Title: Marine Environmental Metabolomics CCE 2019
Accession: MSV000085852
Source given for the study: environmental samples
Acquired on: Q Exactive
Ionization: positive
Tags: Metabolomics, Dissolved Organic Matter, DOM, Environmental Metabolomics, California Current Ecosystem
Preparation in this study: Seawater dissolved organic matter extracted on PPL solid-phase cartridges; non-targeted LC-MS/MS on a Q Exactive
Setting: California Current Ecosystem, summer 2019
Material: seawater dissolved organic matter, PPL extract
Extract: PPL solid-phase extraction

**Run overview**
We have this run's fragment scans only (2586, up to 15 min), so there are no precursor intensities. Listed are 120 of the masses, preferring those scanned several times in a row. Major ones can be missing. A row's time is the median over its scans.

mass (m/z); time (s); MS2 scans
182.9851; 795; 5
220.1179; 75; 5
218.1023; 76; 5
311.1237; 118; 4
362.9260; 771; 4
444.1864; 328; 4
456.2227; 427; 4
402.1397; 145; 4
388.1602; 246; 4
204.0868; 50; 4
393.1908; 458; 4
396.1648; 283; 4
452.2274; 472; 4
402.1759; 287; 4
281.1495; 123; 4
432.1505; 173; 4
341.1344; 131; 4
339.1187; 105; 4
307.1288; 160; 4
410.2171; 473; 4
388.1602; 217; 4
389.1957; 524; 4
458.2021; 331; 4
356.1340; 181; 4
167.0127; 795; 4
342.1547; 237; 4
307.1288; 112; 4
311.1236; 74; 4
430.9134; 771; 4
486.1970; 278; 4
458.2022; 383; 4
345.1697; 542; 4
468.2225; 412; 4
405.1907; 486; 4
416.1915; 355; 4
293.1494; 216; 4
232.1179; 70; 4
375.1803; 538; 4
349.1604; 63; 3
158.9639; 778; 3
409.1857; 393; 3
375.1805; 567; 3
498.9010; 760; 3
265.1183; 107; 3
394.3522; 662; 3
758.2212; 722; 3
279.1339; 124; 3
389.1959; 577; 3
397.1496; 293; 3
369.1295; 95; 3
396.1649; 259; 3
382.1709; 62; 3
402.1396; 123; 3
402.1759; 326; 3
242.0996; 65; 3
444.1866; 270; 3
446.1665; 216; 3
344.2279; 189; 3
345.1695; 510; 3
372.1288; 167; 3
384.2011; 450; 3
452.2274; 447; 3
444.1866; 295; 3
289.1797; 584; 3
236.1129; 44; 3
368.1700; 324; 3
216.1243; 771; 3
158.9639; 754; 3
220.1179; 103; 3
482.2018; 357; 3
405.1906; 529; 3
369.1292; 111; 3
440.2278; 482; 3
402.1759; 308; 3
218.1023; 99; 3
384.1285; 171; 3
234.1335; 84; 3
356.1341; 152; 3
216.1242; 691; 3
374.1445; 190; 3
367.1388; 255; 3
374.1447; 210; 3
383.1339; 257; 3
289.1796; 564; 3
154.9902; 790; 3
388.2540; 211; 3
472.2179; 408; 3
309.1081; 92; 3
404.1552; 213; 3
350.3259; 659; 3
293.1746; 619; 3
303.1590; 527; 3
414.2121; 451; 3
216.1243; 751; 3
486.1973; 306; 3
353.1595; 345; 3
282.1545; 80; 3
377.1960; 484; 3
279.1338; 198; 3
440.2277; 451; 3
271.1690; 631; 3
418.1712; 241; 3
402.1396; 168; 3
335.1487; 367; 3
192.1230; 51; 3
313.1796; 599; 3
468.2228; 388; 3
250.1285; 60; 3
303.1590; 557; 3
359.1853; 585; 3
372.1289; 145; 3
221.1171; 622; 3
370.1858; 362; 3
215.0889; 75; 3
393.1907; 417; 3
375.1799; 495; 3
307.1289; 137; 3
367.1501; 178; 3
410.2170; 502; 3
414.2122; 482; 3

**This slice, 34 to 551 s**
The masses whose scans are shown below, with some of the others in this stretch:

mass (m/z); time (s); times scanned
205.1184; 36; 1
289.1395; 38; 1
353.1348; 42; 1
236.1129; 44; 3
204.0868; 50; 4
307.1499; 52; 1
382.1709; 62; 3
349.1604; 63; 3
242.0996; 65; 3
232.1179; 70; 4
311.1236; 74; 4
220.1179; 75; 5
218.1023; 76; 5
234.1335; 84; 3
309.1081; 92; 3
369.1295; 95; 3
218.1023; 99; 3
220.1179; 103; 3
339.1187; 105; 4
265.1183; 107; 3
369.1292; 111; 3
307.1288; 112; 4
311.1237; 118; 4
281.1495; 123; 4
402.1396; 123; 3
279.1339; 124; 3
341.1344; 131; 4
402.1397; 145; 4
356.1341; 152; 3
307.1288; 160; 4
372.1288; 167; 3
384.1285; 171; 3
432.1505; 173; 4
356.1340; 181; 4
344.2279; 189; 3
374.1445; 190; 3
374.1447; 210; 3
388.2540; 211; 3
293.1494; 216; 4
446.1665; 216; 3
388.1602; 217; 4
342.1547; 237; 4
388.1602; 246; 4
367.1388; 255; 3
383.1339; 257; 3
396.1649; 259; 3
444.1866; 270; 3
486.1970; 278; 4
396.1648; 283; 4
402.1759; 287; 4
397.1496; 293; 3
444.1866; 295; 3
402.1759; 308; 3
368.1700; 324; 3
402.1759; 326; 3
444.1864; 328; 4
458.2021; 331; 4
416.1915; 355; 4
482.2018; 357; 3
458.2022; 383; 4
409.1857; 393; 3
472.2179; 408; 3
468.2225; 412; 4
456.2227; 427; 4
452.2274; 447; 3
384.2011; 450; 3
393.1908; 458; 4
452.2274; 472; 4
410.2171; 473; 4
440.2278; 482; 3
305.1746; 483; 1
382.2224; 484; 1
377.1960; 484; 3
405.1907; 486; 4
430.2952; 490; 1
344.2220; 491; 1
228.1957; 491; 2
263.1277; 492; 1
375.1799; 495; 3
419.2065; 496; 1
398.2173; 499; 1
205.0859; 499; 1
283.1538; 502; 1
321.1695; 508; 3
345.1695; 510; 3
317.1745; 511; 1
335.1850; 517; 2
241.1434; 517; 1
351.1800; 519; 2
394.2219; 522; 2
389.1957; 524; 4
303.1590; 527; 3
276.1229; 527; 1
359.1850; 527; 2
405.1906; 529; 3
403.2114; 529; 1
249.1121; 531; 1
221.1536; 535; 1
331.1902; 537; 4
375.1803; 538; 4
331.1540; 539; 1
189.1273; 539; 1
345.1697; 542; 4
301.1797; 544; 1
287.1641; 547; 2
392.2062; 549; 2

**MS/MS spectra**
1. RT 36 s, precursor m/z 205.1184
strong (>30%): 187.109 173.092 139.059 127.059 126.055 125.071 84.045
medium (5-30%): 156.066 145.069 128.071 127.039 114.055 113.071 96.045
The ion is C8H17N2O4+. (p = 0.95).
Peak assignments: m/z 84.045 C4H6NO+; m/z 96.045 C5H6NO+; m/z 113.071 C5H9N2O+ (C3H8O3 lost); m/z 114.055 C5H8NO2+ (C3H9NO2 lost); m/z 125.071 C6H9N2O+; m/z 126.055 C6H8NO2+; m/z 127.039 C6H7O3+; m/z 128.071 C6H10NO2+ (C2H7NO2 lost); m/z 156.066 C7H10NO3+; m/z 187.109 C8H15N2O3+ (H2O lost)

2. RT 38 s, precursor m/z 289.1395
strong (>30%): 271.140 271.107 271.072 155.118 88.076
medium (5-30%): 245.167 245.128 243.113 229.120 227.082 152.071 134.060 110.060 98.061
Best ion formula, uncertain: C12H21N2O6+. Another ion of the same compound would help confirm this. (p = 0.78).
Peak assignments: m/z 88.076 C4H10NO+; m/z 98.061 C5H8NO+; m/z 110.060 C6H8NO+; m/z 134.060 C8H8NO+; m/z 152.071 C8H10NO2+; m/z 155.118 C8H15N2O+; m/z 229.120 C10H17N2O4+ (C2H4O2 lost)

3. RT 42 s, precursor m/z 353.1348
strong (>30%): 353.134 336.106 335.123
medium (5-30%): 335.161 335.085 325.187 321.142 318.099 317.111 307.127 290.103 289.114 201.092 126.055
Best ion formula, uncertain: C19H22NaO5+. Another ion of the same compound would help confirm this.

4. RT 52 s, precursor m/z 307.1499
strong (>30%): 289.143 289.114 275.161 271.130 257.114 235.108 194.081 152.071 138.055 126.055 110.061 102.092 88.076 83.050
Best ion formula, uncertain: C12H23N2O7+. (p = 0.72).
Peak assignments: m/z 83.050 C5H7O+; m/z 88.076 C4H10NO+; m/z 102.092 C5H12NO+; m/z 110.061 C6H8NO+; m/z 126.055 C6H8NO2+; m/z 138.055 C7H8NO2+; m/z 152.071 C8H10NO2+; m/z 194.081 C10H12NO3+; m/z 235.108 C12H15N2O3+; m/z 257.114 C11H17N2O5+; m/z 271.130 C12H19N2O5+ (2 H2O lost)

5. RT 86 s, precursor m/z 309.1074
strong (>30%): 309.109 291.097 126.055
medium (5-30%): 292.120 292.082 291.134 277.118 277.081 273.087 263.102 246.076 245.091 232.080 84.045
Ion C14H17N2O6+, likely [M+H]+ of C14H16N2O6; structure open.

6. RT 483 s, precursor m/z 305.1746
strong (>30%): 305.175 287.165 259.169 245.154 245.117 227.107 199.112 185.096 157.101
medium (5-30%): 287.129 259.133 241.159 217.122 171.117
The ion is C18H25O4+. (p = 1.00).
Peak assignments: m/z 171.117 C13H15+; m/z 185.096 C13H13O+; m/z 199.112 C14H15O+; m/z 217.122 C14H17O2+ (C4H8O2 lost); m/z 227.107 C15H15O2+; m/z 241.159 C17H21O+ (CH2O2 + H2O lost); m/z 245.154 C16H21O2+ (C2H4O2 lost); m/z 259.169 C17H23O2+ (CH2O2 lost); m/z 287.165 C18H23O3+ (H2O lost); m/z 305.175 precursor

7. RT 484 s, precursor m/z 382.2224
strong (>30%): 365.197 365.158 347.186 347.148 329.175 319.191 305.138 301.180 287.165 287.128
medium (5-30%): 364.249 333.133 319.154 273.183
Ion C20H32NO6+, likely [M+NH4]+ of C20H28O6; structure open. (p = 0.96).
Peak assignments: m/z 287.128 C17H19O4+; m/z 287.165 C18H23O3+; m/z 301.180 C19H25O3+; m/z 319.154 C18H23O5+; m/z 319.191 C19H27O4+ (CH5NO2 lost); m/z 329.175 C20H25O4+ (2 H2O + NH3 lost); m/z 347.186 C20H27O5+ (H2O + NH3 lost); m/z 365.197 C20H29O6+ (NH3 lost)

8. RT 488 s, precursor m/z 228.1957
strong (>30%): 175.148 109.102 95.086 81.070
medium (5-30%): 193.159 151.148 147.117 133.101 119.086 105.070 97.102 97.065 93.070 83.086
The ion is C13H26NO2+. (p = 1.00). Likely class: Fatty Acyls.
Peak assignments: m/z 81.070 C6H9+; m/z 83.086 C6H11+; m/z 93.070 C7H9+; m/z 95.086 C7H11+; m/z 97.065 C6H9O+; m/z 97.102 C7H13+; m/z 105.070 C8H9+; m/z 109.102 C8H13+; m/z 119.086 C9H11+; m/z 133.101 C10H13+; m/z 147.117 C11H15+; m/z 151.148 C11H19+ (C2H7NO2 lost); m/z 175.148 C13H19+ (2 H2O + NH3 lost); m/z 193.159 C13H21O+ (H2O + NH3 lost)

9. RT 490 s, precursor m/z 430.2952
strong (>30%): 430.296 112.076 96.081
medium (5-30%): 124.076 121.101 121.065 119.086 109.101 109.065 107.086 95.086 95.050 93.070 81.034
The ion is C26H40NO4+. (p = 1.00).
Peak assignments: m/z 81.034 C5H5O+; m/z 93.070 C7H9+; m/z 95.050 C6H7O+; m/z 95.086 C7H11+; m/z 96.081 C6H10N+; m/z 107.086 C8H11+; m/z 109.065 C7H9O+; m/z 109.101 C8H13+; m/z 112.076 C6H10NO+; m/z 119.086 C9H11+; m/z 121.065 C8H9O+; m/z 121.101 C9H13+; m/z 124.076 C7H10NO+; m/z 430.296 precursor

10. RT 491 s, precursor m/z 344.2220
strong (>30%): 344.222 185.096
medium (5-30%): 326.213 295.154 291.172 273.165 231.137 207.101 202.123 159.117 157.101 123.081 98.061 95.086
The ion is C21H30NO3+. (p = 1.00).
Peak assignments: m/z 95.086 C7H11+; m/z 98.061 C5H8NO+; m/z 123.081 C8H11O+; m/z 159.117 C12H15+; m/z 185.096 C13H13O+; m/z 202.123 C13H16NO+; m/z 273.165 C21H21+; m/z 326.213 C21H28NO2+ (H2O lost); m/z 344.222 precursor

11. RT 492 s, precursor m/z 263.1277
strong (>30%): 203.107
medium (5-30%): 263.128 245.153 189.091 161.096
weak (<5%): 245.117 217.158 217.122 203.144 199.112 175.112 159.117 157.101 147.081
The ion is C15H19O4+. (p = 1.00).
Peak assignments: m/z 161.096 C11H13O+; m/z 189.091 C12H13O2+ (C3H6O2 lost); m/z 203.107 C13H15O2+ (C2H4O2 lost); m/z 217.122 C14H17O2+ (CH2O2 lost); m/z 263.128 precursor

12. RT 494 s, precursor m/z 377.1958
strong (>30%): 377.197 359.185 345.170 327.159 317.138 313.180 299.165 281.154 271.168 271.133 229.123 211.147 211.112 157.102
Ion C21H29O6+, likely [M+H]+ of C21H28O6; structure open. (p = 0.86).
Peak assignments: m/z 211.112 C15H15O+; m/z 229.123 C15H17O2+; m/z 271.133 C17H19O3+; m/z 281.154 C19H21O2+; m/z 299.165 C19H23O3+ (C2H6O3 lost); m/z 313.180 C20H25O3+ (CH2O2 + H2O lost); m/z 327.159 C20H23O4+; m/z 345.170 C20H25O5+ (CH4O lost); m/z 359.185 C21H27O5+ (H2O lost); m/z 377.197 precursor

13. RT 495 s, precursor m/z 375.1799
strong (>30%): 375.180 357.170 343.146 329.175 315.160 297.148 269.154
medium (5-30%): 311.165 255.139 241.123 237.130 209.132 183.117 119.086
The ion is C21H27O6+. (p = 1.00).
Peak assignments: m/z 119.086 C9H11+; m/z 183.117 C14H15+; m/z 209.132 C16H17+; m/z 241.123 C16H17O2+; m/z 255.139 C17H19O2+; m/z 269.154 C18H21O2+; m/z 311.165 C20H23O3+ (CH2O2 + H2O lost); m/z 315.160 C19H23O4+ (C2H4O2 lost); m/z 357.170 C21H25O5+ (H2O lost); m/z 375.180 precursor

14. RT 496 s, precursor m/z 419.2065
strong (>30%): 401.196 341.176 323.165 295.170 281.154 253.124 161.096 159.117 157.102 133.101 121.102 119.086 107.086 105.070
Ion C23H31O7+, likely [M+H]+ of C23H30O7; structure open. (p = 0.71).
Peak assignments: m/z 105.070 C8H9+; m/z 107.086 C8H11+; m/z 119.086 C9H11+; m/z 121.102 C9H13+; m/z 133.101 C10H13+; m/z 159.117 C12H15+; m/z 161.096 C11H13O+; m/z 253.124 C17H17O2+; m/z 281.154 C19H21O2+; m/z 295.170 C20H23O2+; m/z 323.165 C21H23O3+; m/z 341.176 C21H25O4+ (C2H6O3 lost); m/z 401.196 C23H29O6+ (H2O lost)
Structure candidates for C23H30O7 [M+H]+, most likely first: C=C1CC23CC1(C(=O)OC)CCC2C12OC1CCC(C)(C(=O)OC)C2C3C(=O)OC (0.06); COC1=C(C)C2CC(=O)OC3CC4C(C)CC(=O)C(OC(C)=O)C4(C)C(C1=O)C32C (0.03); Picrasin B acetate, COC1=C(C)C2CC(=O)OC3CC4C(C)CC(OC(C)=O)C(=O)C4(C)C(C1=O)C32C (0.03); other (0.88)

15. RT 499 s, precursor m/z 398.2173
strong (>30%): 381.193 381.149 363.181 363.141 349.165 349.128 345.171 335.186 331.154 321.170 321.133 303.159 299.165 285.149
Ion C20H32NO7+, likely [M+NH4]+ of C20H28O7; structure open. (p = 0.98).
Peak assignments: m/z 285.149 C18H21O3+; m/z 299.165 C19H23O3+; m/z 303.159 C18H23O4+; m/z 321.170 C18H25O5+ (C2H7NO2 lost); m/z 331.154 C19H23O5+; m/z 335.186 C19H27O5+ (CH5NO2 lost); m/z 345.171 C20H25O5+ (2 H2O + NH3 lost); m/z 349.165 C19H25O6+; m/z 363.181 C20H27O6+ (H2O + NH3 lost); m/z 381.193 C20H29O7+ (NH3 lost)

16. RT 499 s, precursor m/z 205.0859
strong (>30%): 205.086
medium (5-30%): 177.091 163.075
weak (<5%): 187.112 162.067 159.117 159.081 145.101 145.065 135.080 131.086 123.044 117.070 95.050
The ion is C12H13O3+. (p = 1.00).
Peak assignments: m/z 95.050 C6H7O+; m/z 117.070 C9H9+ (C3H4O3 lost); m/z 123.044 C7H7O2+ (C5H6O lost); m/z 131.086 C10H11+ (C2H2O3 lost); m/z 135.080 C9H11O+ (C3H2O2 lost); m/z 145.065 C10H9O+ (C2H4O2 lost); m/z 159.081 C11H11O+ (CH2O2 lost); m/z 162.067 C10H10O2+•; m/z 163.075 C10H11O2+ (C2H2O lost); m/z 205.086 precursor

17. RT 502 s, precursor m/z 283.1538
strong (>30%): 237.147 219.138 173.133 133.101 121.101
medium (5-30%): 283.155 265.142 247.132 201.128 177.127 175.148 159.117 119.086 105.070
Ion C15H23O5+, likely [M+H]+ of C15H22O5; structure open. (p = 0.93).
Peak assignments: m/z 105.070 C8H9+; m/z 119.086 C9H11+; m/z 121.101 C9H13+; m/z 133.101 C10H13+; m/z 159.117 C12H15+; m/z 173.133 C13H17+; m/z 175.148 C13H19+; m/z 177.127 C12H17O+; m/z 201.128 C14H17O+; m/z 219.138 C14H19O2+ (CH2O2 + H2O lost); m/z 283.155 precursor

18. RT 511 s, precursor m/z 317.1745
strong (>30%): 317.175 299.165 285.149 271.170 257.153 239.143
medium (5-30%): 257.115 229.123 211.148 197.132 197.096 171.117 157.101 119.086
The ion is C19H25O4+. (p = 1.00).
Peak assignments: m/z 119.086 C9H11+; m/z 171.117 C13H15+; m/z 197.096 C14H13O+; m/z 197.132 C15H17+; m/z 211.148 C16H19+; m/z 229.123 C15H17O2+ (C4H8O2 lost); m/z 239.143 C17H19O+ (C2H6O3 lost); m/z 271.170 C18H23O2+ (CH2O2 lost); m/z 285.149 C18H21O3+ (CH4O lost); m/z 299.165 C19H23O3+ (H2O lost); m/z 317.175 precursor

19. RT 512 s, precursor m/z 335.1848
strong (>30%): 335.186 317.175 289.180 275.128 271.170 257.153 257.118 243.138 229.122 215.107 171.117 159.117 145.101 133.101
The ion is C19H27O5+. (p = 1.00).
Peak assignments: m/z 133.101 C10H13+; m/z 145.101 C11H13+; m/z 159.117 C12H15+; m/z 171.117 C13H15+; m/z 215.107 C14H15O2+; m/z 229.122 C15H17O2+; m/z 243.138 C16H19O2+ (C3H8O3 lost); m/z 257.118 C16H17O3+; m/z 271.170 C18H23O2+ (CH2O2 + H2O lost); m/z 275.128 C16H19O4+ (C3H8O lost); m/z 289.180 C18H25O3+ (CH2O2 lost); m/z 317.175 C19H25O4+ (H2O lost); m/z 335.186 precursor

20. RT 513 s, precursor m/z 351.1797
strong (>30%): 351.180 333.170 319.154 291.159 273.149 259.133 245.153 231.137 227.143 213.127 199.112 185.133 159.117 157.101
Ion C19H27O6+, likely [M+H]+ of C19H26O6; structure open. (p = 0.86).
Peak assignments: m/z 159.117 C12H15+; m/z 185.133 C14H17+; m/z 199.112 C14H15O+; m/z 213.127 C15H17O+; m/z 259.133 C16H19O3+ (C3H8O3 lost); m/z 273.149 C17H21O3+ (C2H6O3 lost); m/z 291.159 C17H23O4+ (C2H4O2 lost); m/z 319.154 C18H23O5+ (CH4O lost); m/z 333.170 C19H25O5+ (H2O lost); m/z 351.180 precursor

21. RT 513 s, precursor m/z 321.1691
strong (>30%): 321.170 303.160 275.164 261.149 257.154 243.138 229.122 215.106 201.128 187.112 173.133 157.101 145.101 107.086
Ion C18H25O5+, likely [M+H]+ of C18H24O5; structure open. (p = 0.87).
Peak assignments: m/z 107.086 C8H11+; m/z 145.101 C11H13+; m/z 173.133 C13H17+; m/z 187.112 C13H15O+; m/z 201.128 C14H17O+; m/z 229.122 C15H17O2+ (C3H8O3 lost); m/z 243.138 C16H19O2+ (C2H6O3 lost); m/z 257.154 C17H21O2+ (CH2O2 + H2O lost); m/z 261.149 C16H21O3+ (C2H4O2 lost); m/z 275.164 C17H23O3+ (CH2O2 lost); m/z 303.160 C18H23O4+ (H2O lost); m/z 321.170 precursor

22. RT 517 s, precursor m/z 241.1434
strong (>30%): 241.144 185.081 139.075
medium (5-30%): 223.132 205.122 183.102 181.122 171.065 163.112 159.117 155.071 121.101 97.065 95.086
Ion C13H21O4+, likely [M+H]+ of C13H20O4; structure open. (p = 0.90).
Peak assignments: m/z 95.086 C7H11+; m/z 97.065 C6H9O+; m/z 121.101 C9H13+; m/z 139.075 C8H11O2+; m/z 155.071 C8H11O3+ (C5H10O lost); m/z 159.117 C12H15+; m/z 163.112 C11H15O+ (C2H6O3 lost); m/z 171.065 C8H11O4+ (C5H10 lost); m/z 181.122 C11H17O2+ (C2H4O2 lost); m/z 183.102 C10H15O3+ (C3H6O lost); m/z 185.081 C9H13O4+ (C4H8 lost); m/z 205.122 C13H17O2+ (2 H2O lost); m/z 241.144 precursor

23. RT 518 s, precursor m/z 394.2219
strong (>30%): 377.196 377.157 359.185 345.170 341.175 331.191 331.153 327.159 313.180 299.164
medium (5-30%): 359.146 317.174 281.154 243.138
Ion C21H32NO6+, likely [M+NH4]+ of C21H28O6; structure open. (p = 0.97).
Peak assignments: m/z 243.138 C16H19O2+; m/z 281.154 C19H21O2+; m/z 313.180 C20H25O3+; m/z 327.159 C20H23O4+; m/z 331.191 C20H27O4+ (CH5NO2 lost); m/z 341.175 C21H25O4+ (2 H2O + NH3 lost); m/z 345.170 C20H25O5+; m/z 359.185 C21H27O5+ (H2O + NH3 lost); m/z 377.196 C21H29O6+ (NH3 lost)

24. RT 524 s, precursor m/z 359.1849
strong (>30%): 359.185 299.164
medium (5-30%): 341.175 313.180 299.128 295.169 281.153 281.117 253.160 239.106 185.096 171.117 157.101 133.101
The ion is C21H27O5+. (p = 1.00).
Peak assignments: m/z 133.101 C10H13+; m/z 171.117 C13H15+; m/z 185.096 C13H13O+; m/z 253.160 C18H21O+; m/z 281.117 C18H17O3+; m/z 295.169 C20H23O2+ (CH2O2 + H2O lost); m/z 299.128 C18H19O4+ (C3H8O lost); m/z 299.164 C19H23O3+ (C2H4O2 lost); m/z 313.180 C20H25O3+ (CH2O2 lost); m/z 359.185 precursor

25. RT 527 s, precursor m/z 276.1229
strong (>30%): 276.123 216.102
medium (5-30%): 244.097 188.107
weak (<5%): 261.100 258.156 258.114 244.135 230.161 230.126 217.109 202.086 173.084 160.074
The ion is C15H18NO4+. (p = 1.00).
Peak assignments: m/z 188.107 C12H14NO+ (C3H4O3 lost); m/z 216.102 C13H14NO2+ (C2H4O2 lost); m/z 244.097 C14H14NO3+ (CH4O lost); m/z 276.123 precursor

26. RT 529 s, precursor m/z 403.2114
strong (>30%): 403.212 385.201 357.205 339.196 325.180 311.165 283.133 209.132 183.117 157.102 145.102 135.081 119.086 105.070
The ion is C23H31O6+. (p = 1.00).
Peak assignments: m/z 105.070 C8H9+; m/z 119.086 C9H11+; m/z 135.081 C9H11O+; m/z 145.102 C11H13+; m/z 183.117 C14H15+; m/z 209.132 C16H17+; m/z 283.133 C18H19O3+; m/z 311.165 C20H23O3+ (C3H8O3 lost); m/z 325.180 C21H25O3+ (C2H6O3 lost); m/z 339.196 C22H27O3+ (CH2O2 + H2O lost); m/z 385.201 C23H29O5+ (H2O lost); m/z 403.212 precursor

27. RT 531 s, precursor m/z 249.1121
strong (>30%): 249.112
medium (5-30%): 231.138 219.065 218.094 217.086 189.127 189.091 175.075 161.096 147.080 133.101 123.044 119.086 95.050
The ion is C14H17O4+. (p = 0.99).
Peak assignments: m/z 95.050 C6H7O+; m/z 119.086 C9H11+; m/z 123.044 C7H7O2+; m/z 133.101 C10H13+; m/z 147.080 C10H11O+; m/z 161.096 C11H13O+ (C3H4O3 lost); m/z 175.075 C11H11O2+ (C3H6O2 lost); m/z 189.091 C12H13O2+ (C2H4O2 lost); m/z 217.086 C13H13O3+ (CH4O lost); m/z 218.094 C13H14O3+•; m/z 219.065 C12H11O4+ (C2H6 lost); m/z 249.112 precursor

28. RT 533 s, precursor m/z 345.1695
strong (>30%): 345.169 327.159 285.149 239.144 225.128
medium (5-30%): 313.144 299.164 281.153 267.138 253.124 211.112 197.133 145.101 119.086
The ion is C20H25O5+. (p = 0.99).
Peak assignments: m/z 119.086 C9H11+; m/z 145.101 C11H13+; m/z 197.133 C15H17+; m/z 211.112 C15H15O+; m/z 225.128 C16H17O+; m/z 239.144 C17H19O+; m/z 253.124 C17H17O2+ (C3H8O3 lost); m/z 267.138 C18H19O2+ (C2H6O3 lost); m/z 285.149 C18H21O3+ (C2H4O2 lost); m/z 313.144 C19H21O4+ (CH4O lost); m/z 327.159 C20H23O4+ (H2O lost); m/z 345.169 precursor

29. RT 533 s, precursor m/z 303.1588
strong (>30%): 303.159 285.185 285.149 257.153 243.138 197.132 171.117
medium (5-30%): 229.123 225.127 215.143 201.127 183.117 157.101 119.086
The ion is C18H23O4+. (p = 1.00).
Peak assignments: m/z 119.086 C9H11+; m/z 171.117 C13H15+; m/z 183.117 C14H15+; m/z 197.132 C15H17+; m/z 215.143 C15H19O+ (C3H4O3 lost); m/z 225.127 C16H17O+ (C2H6O3 lost); m/z 229.123 C15H17O2+ (C3H6O2 lost); m/z 285.149 C18H21O3+ (H2O lost); m/z 303.159 precursor

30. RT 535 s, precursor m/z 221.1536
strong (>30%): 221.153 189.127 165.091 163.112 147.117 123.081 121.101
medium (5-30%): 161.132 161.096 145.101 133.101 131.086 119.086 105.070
The ion is C14H21O2+. (p = 1.00).
Peak assignments: m/z 105.070 C8H9+; m/z 119.086 C9H11+; m/z 121.101 C9H13+; m/z 123.081 C8H11O+ (C6H10O lost); m/z 131.086 C10H11+ (C4H10O2 lost); m/z 133.101 C10H13+ (C4H8O2 lost); m/z 145.101 C11H13+ (C3H8O2 lost); m/z 147.117 C11H15+ (C3H6O2 lost); m/z 161.096 C11H13O+ (C3H8O lost); m/z 161.132 C12H17+ (C2H4O2 lost); m/z 163.112 C11H15O+ (C3H6O lost); m/z 165.091 C10H13O2+ (C4H8 lost); m/z 189.127 C13H17O+ (CH4O lost); m/z 221.153 precursor

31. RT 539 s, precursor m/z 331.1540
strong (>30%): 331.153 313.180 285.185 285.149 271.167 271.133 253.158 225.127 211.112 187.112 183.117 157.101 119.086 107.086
The ion is C19H23O5+. (p = 1.00).
Peak assignments: m/z 107.086 C8H11+; m/z 119.086 C9H11+; m/z 183.117 C14H15+; m/z 187.112 C13H15O+; m/z 211.112 C15H15O+; m/z 225.127 C16H17O+; m/z 271.133 C17H19O3+ (C2H4O2 lost); m/z 285.149 C18H21O3+ (CH2O2 lost); m/z 331.153 precursor

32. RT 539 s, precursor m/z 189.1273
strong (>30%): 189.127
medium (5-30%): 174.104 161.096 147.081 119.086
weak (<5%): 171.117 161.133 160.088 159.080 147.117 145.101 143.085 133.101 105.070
The ion is C13H17O+. (p = 1.00).
Peak assignments: m/z 105.070 C8H9+ (C5H8O lost); m/z 119.086 C9H11+ (C4H6O lost); m/z 133.101 C10H13+ (C3H4O lost); m/z 143.085 C11H11+ (C2H6O lost); m/z 145.101 C11H13+ (C2H4O lost); m/z 147.081 C10H11O+ (C3H6 lost); m/z 147.117 C11H15+ (C2H2O lost); m/z 159.080 C11H11O+ (C2H6 lost); m/z 160.088 C11H12O+•; m/z 161.096 C11H13O+ (C2H4 lost); m/z 161.133 C12H17+ (CO lost); m/z 171.117 C13H15+ (H2O lost); m/z 174.104 C12H14O+•; m/z 189.127 precursor

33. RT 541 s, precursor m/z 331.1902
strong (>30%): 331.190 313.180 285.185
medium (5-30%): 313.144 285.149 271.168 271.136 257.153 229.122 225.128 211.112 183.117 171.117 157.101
The ion is C20H27O4+. (p = 0.99).
Peak assignments: m/z 171.117 C13H15+; m/z 183.117 C14H15+; m/z 211.112 C15H15O+; m/z 225.128 C16H17O+; m/z 285.149 C18H21O3+ (C2H6O lost); m/z 285.185 C19H25O2+ (CH2O2 lost); m/z 313.180 C20H25O3+ (H2O lost); m/z 331.190 precursor

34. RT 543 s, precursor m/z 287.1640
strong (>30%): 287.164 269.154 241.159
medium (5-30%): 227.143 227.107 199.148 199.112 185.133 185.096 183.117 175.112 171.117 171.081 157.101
The ion is C18H23O3+. (p = 1.00).
Peak assignments: m/z 171.081 C12H11O+; m/z 171.117 C13H15+; m/z 175.112 C12H15O+; m/z 183.117 C14H15+; m/z 185.096 C13H13O+; m/z 185.133 C14H17+; m/z 199.112 C14H15O+ (C4H8O2 lost); m/z 199.148 C15H19+ (C3H4O3 lost); m/z 227.107 C15H15O2+ (C3H8O lost); m/z 227.143 C16H19O+ (C2H4O2 lost); m/z 241.159 C17H21O+ (CH2O2 lost); m/z 269.154 C18H21O2+ (H2O lost); m/z 287.164 precursor

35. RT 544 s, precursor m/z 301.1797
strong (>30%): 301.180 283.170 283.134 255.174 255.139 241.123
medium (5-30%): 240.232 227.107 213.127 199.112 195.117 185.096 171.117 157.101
The ion is C19H25O3+. (p = 1.00).
Peak assignments: m/z 171.117 C13H15+; m/z 185.096 C13H13O+; m/z 195.117 C15H15+; m/z 199.112 C14H15O+; m/z 213.127 C15H17O+ (C4H8O2 lost); m/z 227.107 C15H15O2+ (C4H10O lost); m/z 241.123 C16H17O2+ (C3H8O lost); m/z 255.139 C17H19O2+ (C2H6O lost); m/z 283.170 C19H23O2+ (H2O lost); m/z 301.180 precursor

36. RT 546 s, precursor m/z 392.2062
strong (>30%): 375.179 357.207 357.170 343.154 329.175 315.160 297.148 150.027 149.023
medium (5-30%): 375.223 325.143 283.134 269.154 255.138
Ion C21H30NO6+, likely [M+NH4]+ of C21H26O6; structure open. (p = 0.94).
Peak assignments: m/z 149.023 C8H5O3+; m/z 255.138 C17H19O2+; m/z 269.154 C18H21O2+; m/z 283.134 C18H19O3+; m/z 315.160 C19H23O4+ (C2H7NO2 lost); m/z 325.143 C20H21O4+; m/z 329.175 C20H25O4+ (CH5NO2 lost); m/z 343.154 C20H23O5+; m/z 357.170 C21H25O5+ (H2O + NH3 lost)

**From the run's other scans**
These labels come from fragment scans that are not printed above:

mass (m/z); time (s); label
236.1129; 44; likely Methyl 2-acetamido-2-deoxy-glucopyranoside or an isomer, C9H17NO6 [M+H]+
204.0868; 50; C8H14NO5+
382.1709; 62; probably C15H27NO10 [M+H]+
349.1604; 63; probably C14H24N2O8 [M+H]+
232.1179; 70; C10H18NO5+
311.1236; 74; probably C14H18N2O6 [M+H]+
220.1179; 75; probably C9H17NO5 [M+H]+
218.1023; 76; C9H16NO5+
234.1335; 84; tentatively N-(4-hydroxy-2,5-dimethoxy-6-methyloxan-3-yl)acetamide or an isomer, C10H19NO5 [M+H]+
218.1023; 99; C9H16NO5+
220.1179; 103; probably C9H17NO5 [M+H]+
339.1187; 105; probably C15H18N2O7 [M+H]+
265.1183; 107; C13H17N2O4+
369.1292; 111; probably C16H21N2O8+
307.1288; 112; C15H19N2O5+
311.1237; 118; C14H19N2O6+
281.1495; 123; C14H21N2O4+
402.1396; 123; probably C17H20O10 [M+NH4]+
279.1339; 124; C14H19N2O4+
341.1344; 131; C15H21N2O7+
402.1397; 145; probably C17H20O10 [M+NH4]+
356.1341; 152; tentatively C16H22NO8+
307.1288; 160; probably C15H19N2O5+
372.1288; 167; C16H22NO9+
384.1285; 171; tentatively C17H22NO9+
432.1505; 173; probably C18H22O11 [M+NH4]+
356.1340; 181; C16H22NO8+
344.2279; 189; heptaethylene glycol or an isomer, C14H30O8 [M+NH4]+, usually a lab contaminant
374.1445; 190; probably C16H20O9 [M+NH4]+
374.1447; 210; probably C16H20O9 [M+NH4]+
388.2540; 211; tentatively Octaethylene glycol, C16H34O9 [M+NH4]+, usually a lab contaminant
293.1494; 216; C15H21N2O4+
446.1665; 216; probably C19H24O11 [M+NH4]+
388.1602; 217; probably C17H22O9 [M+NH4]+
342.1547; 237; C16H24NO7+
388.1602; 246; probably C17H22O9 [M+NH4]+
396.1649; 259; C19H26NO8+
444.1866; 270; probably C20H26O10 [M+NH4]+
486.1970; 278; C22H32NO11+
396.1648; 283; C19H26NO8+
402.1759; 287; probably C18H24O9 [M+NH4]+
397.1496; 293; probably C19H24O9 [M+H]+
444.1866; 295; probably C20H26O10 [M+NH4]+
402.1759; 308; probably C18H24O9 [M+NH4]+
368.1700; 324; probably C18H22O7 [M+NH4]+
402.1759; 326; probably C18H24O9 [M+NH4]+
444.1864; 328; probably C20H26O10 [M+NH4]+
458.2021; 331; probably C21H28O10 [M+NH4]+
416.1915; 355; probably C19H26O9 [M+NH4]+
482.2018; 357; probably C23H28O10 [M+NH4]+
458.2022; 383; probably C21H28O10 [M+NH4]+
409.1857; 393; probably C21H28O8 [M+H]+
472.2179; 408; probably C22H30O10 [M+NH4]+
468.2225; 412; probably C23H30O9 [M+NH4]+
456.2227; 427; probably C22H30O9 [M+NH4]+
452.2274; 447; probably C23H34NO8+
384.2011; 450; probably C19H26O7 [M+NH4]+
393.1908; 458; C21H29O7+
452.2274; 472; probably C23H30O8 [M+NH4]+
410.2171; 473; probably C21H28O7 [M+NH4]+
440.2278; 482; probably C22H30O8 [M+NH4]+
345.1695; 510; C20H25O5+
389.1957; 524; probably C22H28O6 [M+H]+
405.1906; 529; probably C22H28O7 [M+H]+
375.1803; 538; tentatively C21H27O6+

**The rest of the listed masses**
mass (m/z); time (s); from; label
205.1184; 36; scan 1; C8H17N2O4+
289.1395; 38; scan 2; tentatively C12H21N2O6+
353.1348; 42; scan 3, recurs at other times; tentatively C19H22NaO5+ (perhaps background, or a peak's tail)
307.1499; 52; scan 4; tentatively C12H23N2O7+
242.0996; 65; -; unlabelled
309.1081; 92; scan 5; probably C14H16N2O6 [M+H]+
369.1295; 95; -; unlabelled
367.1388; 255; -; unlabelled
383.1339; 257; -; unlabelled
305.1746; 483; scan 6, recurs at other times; C18H25O4+ (perhaps background, or a peak's tail)
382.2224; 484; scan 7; probably C20H28O6 [M+NH4]+
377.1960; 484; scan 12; probably C21H28O6 [M+H]+
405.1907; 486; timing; probably [M+H-H2O]+ of the molecule that gives 440.2278 (C22H30O8)
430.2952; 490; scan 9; C26H40NO4+
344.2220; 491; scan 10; C21H30NO3+
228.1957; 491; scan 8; C13H26NO2+
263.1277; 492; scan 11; C15H19O4+
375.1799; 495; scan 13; C21H27O6+
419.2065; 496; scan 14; probably C23H30O7 [M+H]+
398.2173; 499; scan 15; probably C20H28O7 [M+NH4]+
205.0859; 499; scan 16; C12H13O3+
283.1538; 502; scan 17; probably C15H22O5 [M+H]+
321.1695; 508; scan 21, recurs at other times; probably C18H24O5 [M+H]+ (perhaps background, or a peak's tail)
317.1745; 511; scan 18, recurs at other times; C19H25O4+ (perhaps background, or a peak's tail)
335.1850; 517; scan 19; C19H27O5+
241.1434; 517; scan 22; probably C13H20O4 [M+H]+
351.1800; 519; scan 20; probably C19H26O6 [M+H]+
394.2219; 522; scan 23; probably C21H28O6 [M+NH4]+
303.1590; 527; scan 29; C18H23O4+
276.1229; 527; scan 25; C15H18NO4+
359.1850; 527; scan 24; C21H27O5+
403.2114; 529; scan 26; C23H31O6+
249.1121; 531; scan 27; C14H17O4+
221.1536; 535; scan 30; C14H21O2+
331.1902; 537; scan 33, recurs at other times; C20H27O4+ (perhaps background, or a peak's tail)
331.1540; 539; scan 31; C19H23O5+
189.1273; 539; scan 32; C13H17O+
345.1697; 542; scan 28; C20H25O5+
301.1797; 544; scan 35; C19H25O3+
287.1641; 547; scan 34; C18H23O3+
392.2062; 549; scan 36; probably C21H26O6 [M+NH4]+

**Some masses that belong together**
- At 482 s, 2 masses probably come from one molecule, C22H30O8: 440.2278 [M+NH4]+ and 405.1907 [M+H-H2O]+.